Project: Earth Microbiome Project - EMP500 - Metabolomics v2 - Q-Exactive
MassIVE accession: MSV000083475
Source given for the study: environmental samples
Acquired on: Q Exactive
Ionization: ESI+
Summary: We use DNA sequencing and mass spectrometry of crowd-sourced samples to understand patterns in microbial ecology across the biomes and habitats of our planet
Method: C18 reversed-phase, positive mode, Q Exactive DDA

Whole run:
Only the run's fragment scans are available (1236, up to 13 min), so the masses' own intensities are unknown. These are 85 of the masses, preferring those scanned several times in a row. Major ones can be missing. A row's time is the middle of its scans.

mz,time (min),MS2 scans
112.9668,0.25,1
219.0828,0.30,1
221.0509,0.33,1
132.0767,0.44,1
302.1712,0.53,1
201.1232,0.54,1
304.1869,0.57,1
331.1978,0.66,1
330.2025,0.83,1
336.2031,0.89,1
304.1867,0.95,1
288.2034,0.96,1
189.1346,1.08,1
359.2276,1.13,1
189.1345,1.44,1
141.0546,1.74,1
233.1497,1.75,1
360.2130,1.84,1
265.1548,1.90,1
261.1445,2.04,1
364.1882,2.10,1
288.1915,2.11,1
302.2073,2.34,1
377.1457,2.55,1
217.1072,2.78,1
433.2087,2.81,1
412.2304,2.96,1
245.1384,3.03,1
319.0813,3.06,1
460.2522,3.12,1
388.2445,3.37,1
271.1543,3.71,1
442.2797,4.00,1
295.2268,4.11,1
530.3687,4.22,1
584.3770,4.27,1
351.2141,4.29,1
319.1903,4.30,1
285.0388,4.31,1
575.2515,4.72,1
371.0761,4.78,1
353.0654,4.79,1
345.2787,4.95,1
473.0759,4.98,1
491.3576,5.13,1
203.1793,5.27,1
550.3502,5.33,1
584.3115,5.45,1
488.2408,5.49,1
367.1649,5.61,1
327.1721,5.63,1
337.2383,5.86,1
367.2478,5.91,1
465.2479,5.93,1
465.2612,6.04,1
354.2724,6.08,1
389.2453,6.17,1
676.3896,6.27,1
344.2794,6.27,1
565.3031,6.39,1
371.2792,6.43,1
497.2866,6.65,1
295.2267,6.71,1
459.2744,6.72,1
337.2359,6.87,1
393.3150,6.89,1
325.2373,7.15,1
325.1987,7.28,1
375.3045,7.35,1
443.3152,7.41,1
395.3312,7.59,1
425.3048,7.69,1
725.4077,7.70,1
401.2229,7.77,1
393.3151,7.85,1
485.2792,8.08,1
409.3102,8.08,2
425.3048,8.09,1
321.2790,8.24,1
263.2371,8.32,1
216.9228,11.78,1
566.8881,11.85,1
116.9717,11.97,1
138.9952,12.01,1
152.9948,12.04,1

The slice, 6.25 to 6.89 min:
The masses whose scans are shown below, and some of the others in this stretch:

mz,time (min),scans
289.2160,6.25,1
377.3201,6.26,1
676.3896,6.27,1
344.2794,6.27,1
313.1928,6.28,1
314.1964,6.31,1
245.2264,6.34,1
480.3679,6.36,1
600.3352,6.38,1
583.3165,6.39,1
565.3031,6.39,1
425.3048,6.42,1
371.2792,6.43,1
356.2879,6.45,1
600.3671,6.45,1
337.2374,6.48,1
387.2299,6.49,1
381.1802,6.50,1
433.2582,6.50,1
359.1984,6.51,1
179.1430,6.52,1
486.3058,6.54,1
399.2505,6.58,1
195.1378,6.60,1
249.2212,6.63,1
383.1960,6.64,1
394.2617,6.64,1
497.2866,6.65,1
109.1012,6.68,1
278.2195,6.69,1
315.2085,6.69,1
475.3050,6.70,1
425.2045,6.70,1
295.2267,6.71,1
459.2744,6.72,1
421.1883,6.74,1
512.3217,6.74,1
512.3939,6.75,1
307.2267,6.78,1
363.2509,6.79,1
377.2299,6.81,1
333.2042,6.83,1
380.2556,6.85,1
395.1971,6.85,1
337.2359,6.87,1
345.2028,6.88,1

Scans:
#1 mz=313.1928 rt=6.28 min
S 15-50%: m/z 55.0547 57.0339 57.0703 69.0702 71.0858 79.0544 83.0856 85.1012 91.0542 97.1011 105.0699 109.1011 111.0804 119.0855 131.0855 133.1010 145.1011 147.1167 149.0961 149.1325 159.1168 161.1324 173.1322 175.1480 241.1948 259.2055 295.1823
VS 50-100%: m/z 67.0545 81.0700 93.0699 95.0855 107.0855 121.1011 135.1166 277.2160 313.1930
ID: Precursor ion composition C18H30ClO2+; no structure assigned.
Peak formulas, by exact mass: 55.0547 = C4H7+; 57.0339 = C3H5O+; 57.0703 = C4H9+; 67.0545 = C5H7+; 69.0702 = C5H9+; 71.0858 = C5H11+; 79.0544 = C6H7+; 81.0700 = C6H9+; 83.0856 = C6H11+; 85.1012 = C6H13+; 91.0542 = C7H7+; 93.0699 = C7H9+; 95.0855 = C7H11+; 97.1011 = C7H13+; 105.0699 = C8H9+; 107.0855 = C8H11+; 109.1011 = C8H13+; 111.0804 = C7H11O+; 119.0855 = C9H11+; 131.0855 = C10H11+; 145.1011 = C11H13+; 147.1167 = C11H15+; 149.0961 = C10H13O+; 149.1325 = C11H17+; 159.1168 = C12H15+; 161.1324 = C12H17+; 175.1480 = C13H19+; 241.1948 = C18H25+; 259.2055 = C18H27O+; 277.2160 = C18H29O2+; 295.1823 = C18H28ClO+; 313.1930 = precursor

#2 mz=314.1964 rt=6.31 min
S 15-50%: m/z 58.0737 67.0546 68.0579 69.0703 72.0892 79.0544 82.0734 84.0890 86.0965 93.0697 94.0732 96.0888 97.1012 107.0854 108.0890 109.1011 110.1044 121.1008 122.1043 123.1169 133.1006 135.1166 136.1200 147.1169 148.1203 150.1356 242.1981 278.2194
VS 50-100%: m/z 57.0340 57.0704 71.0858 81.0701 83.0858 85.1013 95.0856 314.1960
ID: Tentative composition C16H28NO5+. Estimated probability 0.53.
Peak formulas, by exact mass: 57.0340 = C3H5O+; 57.0704 = C4H9+; 67.0546 = C5H7+; 69.0703 = C5H9+; 71.0858 = C5H11+; 79.0544 = C6H7+; 81.0701 = C6H9+; 83.0858 = C6H11+; 85.1013 = C6H13+; 86.0965 = C5H12N+; 93.0697 = C7H9+; 95.0856 = C7H11+; 97.1012 = C7H13+; 107.0854 = C8H11+; 109.1011 = C8H13+; 123.1169 = C9H15+; 147.1169 = C11H15+; 314.1960 = precursor

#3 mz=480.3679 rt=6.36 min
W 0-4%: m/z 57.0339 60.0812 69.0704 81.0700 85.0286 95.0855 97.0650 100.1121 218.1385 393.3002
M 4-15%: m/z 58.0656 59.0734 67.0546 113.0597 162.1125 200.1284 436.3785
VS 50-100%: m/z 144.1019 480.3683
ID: Tentative composition C28H50NO5+. Estimated probability 0.51.
Peak formulas, by exact mass: 57.0339 = C3H5O+; 58.0656 = C3H8N+; 67.0546 = C5H7+; 81.0700 = C6H9+; 113.0597 = C6H9O2+; 144.1019 = C7H14NO2+; 162.1125 = C7H16NO3+; 200.1284 = C10H18NO3+; 393.3002 = C24H41O4+; 436.3785 = C27H50NO3+; 480.3683 = precursor

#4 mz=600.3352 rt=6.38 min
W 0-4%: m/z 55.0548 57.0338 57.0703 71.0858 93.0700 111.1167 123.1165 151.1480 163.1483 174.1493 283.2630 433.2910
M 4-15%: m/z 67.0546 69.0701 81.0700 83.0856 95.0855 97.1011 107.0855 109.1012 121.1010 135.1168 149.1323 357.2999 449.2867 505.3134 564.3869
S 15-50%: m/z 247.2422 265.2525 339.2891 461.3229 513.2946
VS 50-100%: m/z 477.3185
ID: Fragments with one fitting formula: 109.1012 C8H13+, 97.1011 C7H13+, 95.0855 C7H11+, 83.0856 C6H11+, 81.0700 C6H9+, 69.0701 C5H9+.

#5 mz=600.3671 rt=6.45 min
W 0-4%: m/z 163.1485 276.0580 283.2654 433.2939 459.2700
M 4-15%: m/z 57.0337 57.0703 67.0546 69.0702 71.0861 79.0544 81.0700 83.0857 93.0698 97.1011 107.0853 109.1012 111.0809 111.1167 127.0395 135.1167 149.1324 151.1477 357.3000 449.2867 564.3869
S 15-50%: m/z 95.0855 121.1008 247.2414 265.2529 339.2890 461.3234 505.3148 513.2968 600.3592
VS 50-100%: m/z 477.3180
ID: Fragments with one fitting formula: 149.1324 C11H17+, 109.1012 C8H13+, 107.0853 C8H11+, 97.1011 C7H13+, 95.0855 C7H11+, 83.0857 C6H11+, 81.0700 C6H9+, 69.0702 C5H9+, 67.0546 C5H7+.

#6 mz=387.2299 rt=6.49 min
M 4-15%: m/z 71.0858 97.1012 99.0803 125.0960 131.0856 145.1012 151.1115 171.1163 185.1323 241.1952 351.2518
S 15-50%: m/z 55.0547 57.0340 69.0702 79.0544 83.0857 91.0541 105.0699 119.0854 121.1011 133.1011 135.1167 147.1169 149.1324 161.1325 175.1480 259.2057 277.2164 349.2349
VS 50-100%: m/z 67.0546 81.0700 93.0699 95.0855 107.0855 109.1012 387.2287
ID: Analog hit: 3Beta-Hydroxy-23,24-Bisnorchol-5-Enic Acid | CC(C(=O)O)C1CCC2C3CC=C4CC(O)CCC4(C)C3CCC12C | [M+K]+ | delta +2.0157 | +H2. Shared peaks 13, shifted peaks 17. Likely C22H36O3, observed as [M+K]+. Treat the relationship as a lead only.
Peak formulas, by exact mass: 55.0547 = C4H7+; 67.0546 = C5H7+; 69.0702 = C5H9+; 71.0858 = C5H11+; 79.0544 = C6H7+; 81.0700 = C6H9+; 83.0857 = C6H11+; 91.0541 = C7H7+; 93.0699 = C7H9+; 95.0855 = C7H11+; 97.1012 = C7H13+; 105.0699 = C8H9+; 107.0855 = C8H11+; 109.1012 = C8H13+; 119.0854 = C9H11+; 125.0960 = C8H13O+; 131.0856 = C10H11+; 145.1012 = C11H13+; 147.1169 = C11H15+; 149.1324 = C11H17+; 161.1325 = C12H17+; 171.1163 = C13H15+; 175.1480 = C13H19+; 185.1323 = C14H17+; 387.2287 = precursor

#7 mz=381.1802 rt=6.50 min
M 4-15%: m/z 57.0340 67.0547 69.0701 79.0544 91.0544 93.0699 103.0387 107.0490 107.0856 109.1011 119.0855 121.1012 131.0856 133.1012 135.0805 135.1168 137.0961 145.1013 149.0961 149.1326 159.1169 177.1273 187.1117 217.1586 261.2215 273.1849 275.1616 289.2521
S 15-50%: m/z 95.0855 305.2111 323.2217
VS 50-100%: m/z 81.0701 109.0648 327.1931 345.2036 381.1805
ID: C19H31ClNaO4+; most likely C19H31ClO4 as [M+Na]+. No structure assigned. Estimated probability 0.95.
Peak formulas, by exact mass: 57.0340 = C3H5O+; 67.0547 = C5H7+; 69.0701 = C5H9+; 79.0544 = C6H7+; 81.0701 = C6H9+; 91.0544 = C7H7+; 93.0699 = C7H9+; 95.0855 = C7H11+; 103.0387 = C4H7O3+; 107.0490 = C7H7O+; 107.0856 = C8H11+; 109.0648 = C7H9O+; 109.1011 = C8H13+; 119.0855 = C9H11+; 131.0856 = C10H11+; 135.0805 = C9H11O+; 137.0961 = C9H13O+; 145.1013 = C11H13+; 149.0961 = C10H13O+; 149.1326 = C11H17+; 159.1169 = C12H15+; 177.1273 = C12H17O+; 187.1117 = C13H15O+; 217.1586 = C15H21O+; 261.2215 = C18H29O+; 273.1849 = C18H25O2+; 275.1616 = C15H24NaO3+; 305.2111 = C19H29O3+; 323.2217 = C19H31O4+; 345.2036 = C19H30NaO4+; 381.1805 = precursor

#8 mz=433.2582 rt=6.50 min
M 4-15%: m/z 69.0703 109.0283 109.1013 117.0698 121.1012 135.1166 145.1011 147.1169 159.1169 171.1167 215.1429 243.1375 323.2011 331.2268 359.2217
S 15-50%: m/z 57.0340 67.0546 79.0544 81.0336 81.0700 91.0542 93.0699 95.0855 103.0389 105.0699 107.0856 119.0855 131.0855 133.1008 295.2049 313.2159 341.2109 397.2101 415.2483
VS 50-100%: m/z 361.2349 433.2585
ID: The ion is C25H37O6+. Estimated probability 0.99.
Peak formulas, by exact mass: 57.0340 = C3H5O+; 67.0546 = C5H7+; 69.0703 = C5H9+; 79.0544 = C6H7+; 81.0336 = C5H5O+; 81.0700 = C6H9+; 91.0542 = C7H7+; 93.0699 = C7H9+; 95.0855 = C7H11+; 103.0389 = C4H7O3+; 105.0699 = C8H9+; 107.0856 = C8H11+; 109.0283 = C6H5O2+; 109.1013 = C8H13+; 117.0698 = C9H9+; 119.0855 = C9H11+; 131.0855 = C10H11+; 145.1011 = C11H13+; 147.1169 = C11H15+; 159.1169 = C12H15+; 171.1167 = C13H15+; 215.1429 = C15H19O+; 243.1375 = C16H19O2+; 295.2049 = C21H27O+; 313.2159 = C21H29O2+; 323.2011 = C22H27O2+; 331.2268 = C21H31O3+; 341.2109 = C22H29O3+; 359.2217 = C22H31O4+; 415.2483 = C25H35O5+; 433.2585 = precursor

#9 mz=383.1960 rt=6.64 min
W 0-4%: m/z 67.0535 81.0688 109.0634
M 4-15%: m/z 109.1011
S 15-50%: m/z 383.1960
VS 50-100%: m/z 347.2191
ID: C19H33ClNaO4+; most likely C19H33ClO4 as [M+Na]+. No structure assigned. Estimated probability 0.96.
Peak formulas, by exact mass: 109.1011 = C8H13+; 347.2191 = C19H32NaO4+; 383.1960 = precursor

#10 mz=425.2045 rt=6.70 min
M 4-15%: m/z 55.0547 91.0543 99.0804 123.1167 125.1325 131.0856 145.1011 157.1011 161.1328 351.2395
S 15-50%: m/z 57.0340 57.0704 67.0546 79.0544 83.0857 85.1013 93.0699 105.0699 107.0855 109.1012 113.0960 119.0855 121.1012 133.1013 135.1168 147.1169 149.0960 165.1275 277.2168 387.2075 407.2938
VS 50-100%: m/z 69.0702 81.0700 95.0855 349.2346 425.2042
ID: Fragments with one fitting formula: 165.1275 C11H17O+, 161.1328 C12H17+, 157.1011 C12H13+, 149.0960 C10H13O+, 147.1169 C11H15+, 145.1011 C11H13+, 131.0856 C10H11+, 125.1325 C9H17+, 123.1167 C9H15+, 119.0855 C9H11+, 113.0960 C7H13O+, 109.1012 C8H13+, 107.0855 C8H11+, 105.0699 C8H9+, 99.0804 C6H11O+, 95.0855 C7H11+, 93.0699 C7H9+, 91.0543 C7H7+, 85.1013 C6H13+, 83.0857 C6H11+, 81.0700 C6H9+, 79.0544 C6H7+, 69.0702 C5H9+, 67.0546 C5H7+, 57.0340 C3H5O+.

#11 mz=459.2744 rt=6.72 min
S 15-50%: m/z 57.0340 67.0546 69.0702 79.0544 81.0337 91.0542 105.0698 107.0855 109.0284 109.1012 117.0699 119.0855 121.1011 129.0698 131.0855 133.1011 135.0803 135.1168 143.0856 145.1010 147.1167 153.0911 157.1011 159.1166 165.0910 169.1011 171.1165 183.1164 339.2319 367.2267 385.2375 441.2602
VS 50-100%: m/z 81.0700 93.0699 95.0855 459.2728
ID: The ion is C27H39O6+. Estimated probability 0.97.
Peak formulas, by exact mass: 57.0340 = C3H5O+; 67.0546 = C5H7+; 69.0702 = C5H9+; 79.0544 = C6H7+; 81.0337 = C5H5O+; 81.0700 = C6H9+; 91.0542 = C7H7+; 93.0699 = C7H9+; 95.0855 = C7H11+; 105.0698 = C8H9+; 107.0855 = C8H11+; 109.0284 = C6H5O2+; 109.1012 = C8H13+; 117.0699 = C9H9+; 119.0855 = C9H11+; 129.0698 = C10H9+; 131.0855 = C10H11+; 135.0803 = C9H11O+; 143.0856 = C11H11+; 145.1010 = C11H13+; 147.1167 = C11H15+; 153.0911 = C9H13O2+; 157.1011 = C12H13+; 159.1166 = C12H15+; 165.0910 = C10H13O2+; 169.1011 = C13H13+; 171.1165 = C13H15+; 183.1164 = C14H15+; 339.2319 = C23H31O2+; 367.2267 = C24H31O3+; 385.2375 = C24H33O4+; 459.2728 = precursor

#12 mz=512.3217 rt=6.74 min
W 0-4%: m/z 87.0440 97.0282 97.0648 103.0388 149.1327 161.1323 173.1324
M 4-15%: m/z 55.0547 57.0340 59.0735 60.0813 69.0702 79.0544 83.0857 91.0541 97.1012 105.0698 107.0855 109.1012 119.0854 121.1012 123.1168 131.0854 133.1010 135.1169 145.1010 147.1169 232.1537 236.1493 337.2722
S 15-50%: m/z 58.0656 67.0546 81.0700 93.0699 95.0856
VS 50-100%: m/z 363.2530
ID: The ion is C27H46NO8+. Estimated probability 0.90.
Peak formulas, by exact mass: 55.0547 = C4H7+; 57.0340 = C3H5O+; 67.0546 = C5H7+; 69.0702 = C5H9+; 79.0544 = C6H7+; 81.0700 = C6H9+; 83.0857 = C6H11+; 91.0541 = C7H7+; 93.0699 = C7H9+; 95.0856 = C7H11+; 97.1012 = C7H13+; 105.0698 = C8H9+; 107.0855 = C8H11+; 109.1012 = C8H13+; 119.0854 = C9H11+; 123.1168 = C9H15+; 131.0854 = C10H11+; 145.1010 = C11H13+; 147.1169 = C11H15+; 232.1537 = C11H22NO4+; 236.1493 = C10H22NO5+; 363.2530 = C22H35O4+

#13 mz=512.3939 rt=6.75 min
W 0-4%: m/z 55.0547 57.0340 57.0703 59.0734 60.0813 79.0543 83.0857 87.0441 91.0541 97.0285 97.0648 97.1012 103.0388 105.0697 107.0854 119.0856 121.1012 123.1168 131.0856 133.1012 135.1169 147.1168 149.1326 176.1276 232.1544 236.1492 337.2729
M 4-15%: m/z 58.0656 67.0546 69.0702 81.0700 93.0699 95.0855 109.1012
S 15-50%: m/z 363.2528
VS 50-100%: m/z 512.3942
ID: Lipid: LDGTS 19:2 (C29H53NO6, [M+H]+).
Peak formulas, by exact mass: 55.0547 = C4H7+; 57.0340 = C3H5O+; 57.0703 = C4H9+; 58.0656 = C3H8N+; 67.0546 = C5H7+; 69.0702 = C5H9+; 79.0543 = C6H7+; 81.0700 = C6H9+; 83.0857 = C6H11+; 87.0441 = C4H7O2+; 91.0541 = C7H7+; 93.0699 = C7H9+; 95.0855 = C7H11+; 97.0648 = C6H9O+; 97.1012 = C7H13+; 103.0388 = C4H7O3+; 105.0697 = C8H9+; 107.0854 = C8H11+; 109.1012 = C8H13+; 119.0856 = C9H11+; 123.1168 = C9H15+; 131.0856 = C10H11+; 147.1168 = C11H15+; 149.1326 = C11H17+; 176.1276 = C8H18NO3+; 232.1544 = C11H22NO4+; 236.1492 = C10H22NO5+; 337.2729 = C21H37O3+; 512.3942 = precursor

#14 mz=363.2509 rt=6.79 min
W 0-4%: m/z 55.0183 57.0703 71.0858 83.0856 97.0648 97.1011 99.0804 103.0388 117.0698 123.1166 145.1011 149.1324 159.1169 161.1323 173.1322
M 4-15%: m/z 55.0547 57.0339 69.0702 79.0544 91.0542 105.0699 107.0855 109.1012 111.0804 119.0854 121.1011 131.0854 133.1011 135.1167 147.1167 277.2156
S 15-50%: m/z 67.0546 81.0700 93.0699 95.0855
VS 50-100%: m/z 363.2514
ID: The ion is C20H36NaO4+. Another ion of the same compound would help confirm this. Estimated probability 0.91.
Peak formulas, by exact mass: 55.0183 = C3H3O+; 55.0547 = C4H7+; 57.0339 = C3H5O+; 57.0703 = C4H9+; 67.0546 = C5H7+; 69.0702 = C5H9+; 71.0858 = C5H11+; 79.0544 = C6H7+; 81.0700 = C6H9+; 83.0856 = C6H11+; 91.0542 = C7H7+; 93.0699 = C7H9+; 95.0855 = C7H11+; 97.0648 = C6H9O+; 97.1011 = C7H13+; 99.0804 = C6H11O+; 103.0388 = C4H7O3+; 105.0699 = C8H9+; 107.0855 = C8H11+; 109.1012 = C8H13+; 111.0804 = C7H11O+; 117.0698 = C9H9+; 119.0854 = C9H11+; 123.1166 = C9H15+; 131.0854 = C10H11+; 145.1011 = C11H13+; 147.1167 = C11H15+; 149.1324 = C11H17+; 159.1169 = C12H15+; 161.1323 = C12H17+; 173.1322 = C13H17+; 277.2156 = C18H29O2+; 363.2514 = precursor

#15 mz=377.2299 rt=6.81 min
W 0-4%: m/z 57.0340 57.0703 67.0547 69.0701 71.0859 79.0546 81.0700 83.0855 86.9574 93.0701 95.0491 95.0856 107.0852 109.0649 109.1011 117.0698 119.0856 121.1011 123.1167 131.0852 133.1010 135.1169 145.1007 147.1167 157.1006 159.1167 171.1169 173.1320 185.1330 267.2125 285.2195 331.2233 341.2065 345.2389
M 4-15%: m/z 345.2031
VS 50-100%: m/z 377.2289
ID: C20H34NaO5+; most likely C20H34O5 as [M+Na]+. No structure assigned. Estimated probability 0.96.
Peak formulas, by exact mass: 57.0340 = C3H5O+; 57.0703 = C4H9+; 67.0547 = C5H7+; 69.0701 = C5H9+; 71.0859 = C5H11+; 79.0546 = C6H7+; 81.0700 = C6H9+; 83.0855 = C6H11+; 93.0701 = C7H9+; 95.0491 = C6H7O+; 95.0856 = C7H11+; 107.0852 = C8H11+; 109.0649 = C7H9O+; 109.1011 = C8H13+; 117.0698 = C9H9+; 119.0856 = C9H11+; 123.1167 = C9H15+; 131.0852 = C10H11+; 145.1007 = C11H13+; 147.1167 = C11H15+; 157.1006 = C12H13+; 159.1167 = C12H15+; 171.1169 = C13H15+; 173.1320 = C13H17+; 185.1330 = C14H17+; 285.2195 = C18H30NaO+; 331.2233 = C19H32NaO3+; 345.2031 = C19H30NaO4+; 377.2289 = precursor

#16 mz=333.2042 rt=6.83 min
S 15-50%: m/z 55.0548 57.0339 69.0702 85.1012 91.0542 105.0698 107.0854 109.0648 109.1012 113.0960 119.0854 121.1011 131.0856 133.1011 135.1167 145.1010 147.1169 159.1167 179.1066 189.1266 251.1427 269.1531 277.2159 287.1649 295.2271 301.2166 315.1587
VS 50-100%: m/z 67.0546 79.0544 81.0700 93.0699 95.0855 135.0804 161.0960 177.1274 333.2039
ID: Fragments with one fitting formula: 159.1167 C12H15+, 147.1169 C11H15+, 145.1010 C11H13+, 135.0804 C9H11O+, 131.0856 C10H11+, 119.0854 C9H11+, 113.0960 C7H13O+, 109.1012 C8H13+, 109.0648 C7H9O+, 107.0854 C8H11+, 105.0698 C8H9+, 95.0855 C7H11+, 93.0699 C7H9+, 91.0542 C7H7+, 85.1012 C6H13+, 81.0700 C6H9+, 79.0544 C6H7+, 69.0702 C5H9+, 67.0546 C5H7+, 57.0339 C3H5O+. Possible markers: 91.0542 (benzyl or tropylium).

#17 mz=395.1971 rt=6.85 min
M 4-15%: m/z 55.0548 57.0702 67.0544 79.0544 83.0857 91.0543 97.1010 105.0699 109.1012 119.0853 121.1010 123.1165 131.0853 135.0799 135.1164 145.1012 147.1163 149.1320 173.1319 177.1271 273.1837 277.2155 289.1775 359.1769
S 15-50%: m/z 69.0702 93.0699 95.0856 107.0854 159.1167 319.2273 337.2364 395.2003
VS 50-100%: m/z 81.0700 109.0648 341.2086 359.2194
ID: Mass differences fit HCl to 359.2194. Fragments with one fitting formula: 173.1319 C13H17+, 159.1167 C12H15+, 149.1320 C11H17+, 147.1163 C11H15+, 145.1012 C11H13+, 131.0853 C10H11+, 123.1165 C9H15+, 119.0853 C9H11+, 109.1012 C8H13+, 109.0648 C7H9O+, 107.0854 C8H11+, 105.0699 C8H9+, 97.1010 C7H13+, 95.0856 C7H11+, 93.0699 C7H9+, 91.0543 C7H7+, 83.0857 C6H11+, 81.0700 C6H9+, 79.0544 C6H7+, 69.0702 C5H9+, 67.0544 C5H7+, 57.0702 C4H9+.

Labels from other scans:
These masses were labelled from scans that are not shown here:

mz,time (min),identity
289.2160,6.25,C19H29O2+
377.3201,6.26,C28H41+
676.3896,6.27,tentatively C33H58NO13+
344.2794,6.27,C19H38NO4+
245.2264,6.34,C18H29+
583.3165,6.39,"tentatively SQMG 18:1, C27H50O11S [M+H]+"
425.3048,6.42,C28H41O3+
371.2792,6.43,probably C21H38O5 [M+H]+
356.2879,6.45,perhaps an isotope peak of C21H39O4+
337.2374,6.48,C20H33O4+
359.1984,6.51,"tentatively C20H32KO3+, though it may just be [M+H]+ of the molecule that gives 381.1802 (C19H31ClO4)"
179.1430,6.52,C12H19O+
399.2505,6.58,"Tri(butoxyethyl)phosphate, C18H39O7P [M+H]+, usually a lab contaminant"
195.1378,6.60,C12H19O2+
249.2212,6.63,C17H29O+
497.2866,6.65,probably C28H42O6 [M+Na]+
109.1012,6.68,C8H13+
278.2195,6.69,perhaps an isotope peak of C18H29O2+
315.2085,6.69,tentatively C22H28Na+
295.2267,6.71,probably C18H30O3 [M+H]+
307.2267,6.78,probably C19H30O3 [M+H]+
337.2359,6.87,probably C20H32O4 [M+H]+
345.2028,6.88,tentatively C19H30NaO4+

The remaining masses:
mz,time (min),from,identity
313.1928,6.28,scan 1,C18H30ClO2+
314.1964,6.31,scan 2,tentatively C16H28NO5+
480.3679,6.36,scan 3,tentatively C28H50NO5+
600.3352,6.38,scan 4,not assigned
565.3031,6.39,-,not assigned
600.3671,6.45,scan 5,not assigned
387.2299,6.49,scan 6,probably C22H36O3 [M+K]+
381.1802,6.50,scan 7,probably C19H31ClO4 [M+Na]+
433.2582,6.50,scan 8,C25H37O6+
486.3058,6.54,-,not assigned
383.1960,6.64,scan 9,probably C19H33ClO4 [M+Na]+
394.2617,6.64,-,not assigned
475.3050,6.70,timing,probably [M+H]+ of the molecule that gives 497.2866 (C28H42O6)
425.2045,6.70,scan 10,not assigned
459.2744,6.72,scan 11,C27H39O6+
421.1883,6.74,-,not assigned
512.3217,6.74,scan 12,C27H46NO8+
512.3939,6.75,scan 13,"LDGTS 19:2, C29H53NO6 [M+H]+"
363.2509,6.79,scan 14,probably C20H36NaO4+
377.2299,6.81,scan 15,probably C20H34O5 [M+Na]+
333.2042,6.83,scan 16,not assigned
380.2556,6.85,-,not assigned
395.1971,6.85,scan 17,not assigned

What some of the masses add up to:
- At 6.65 min, 2 masses probably come from one molecule, C28H42O6: 497.2866 [M+Na]+ and 475.3050 [M+H]+.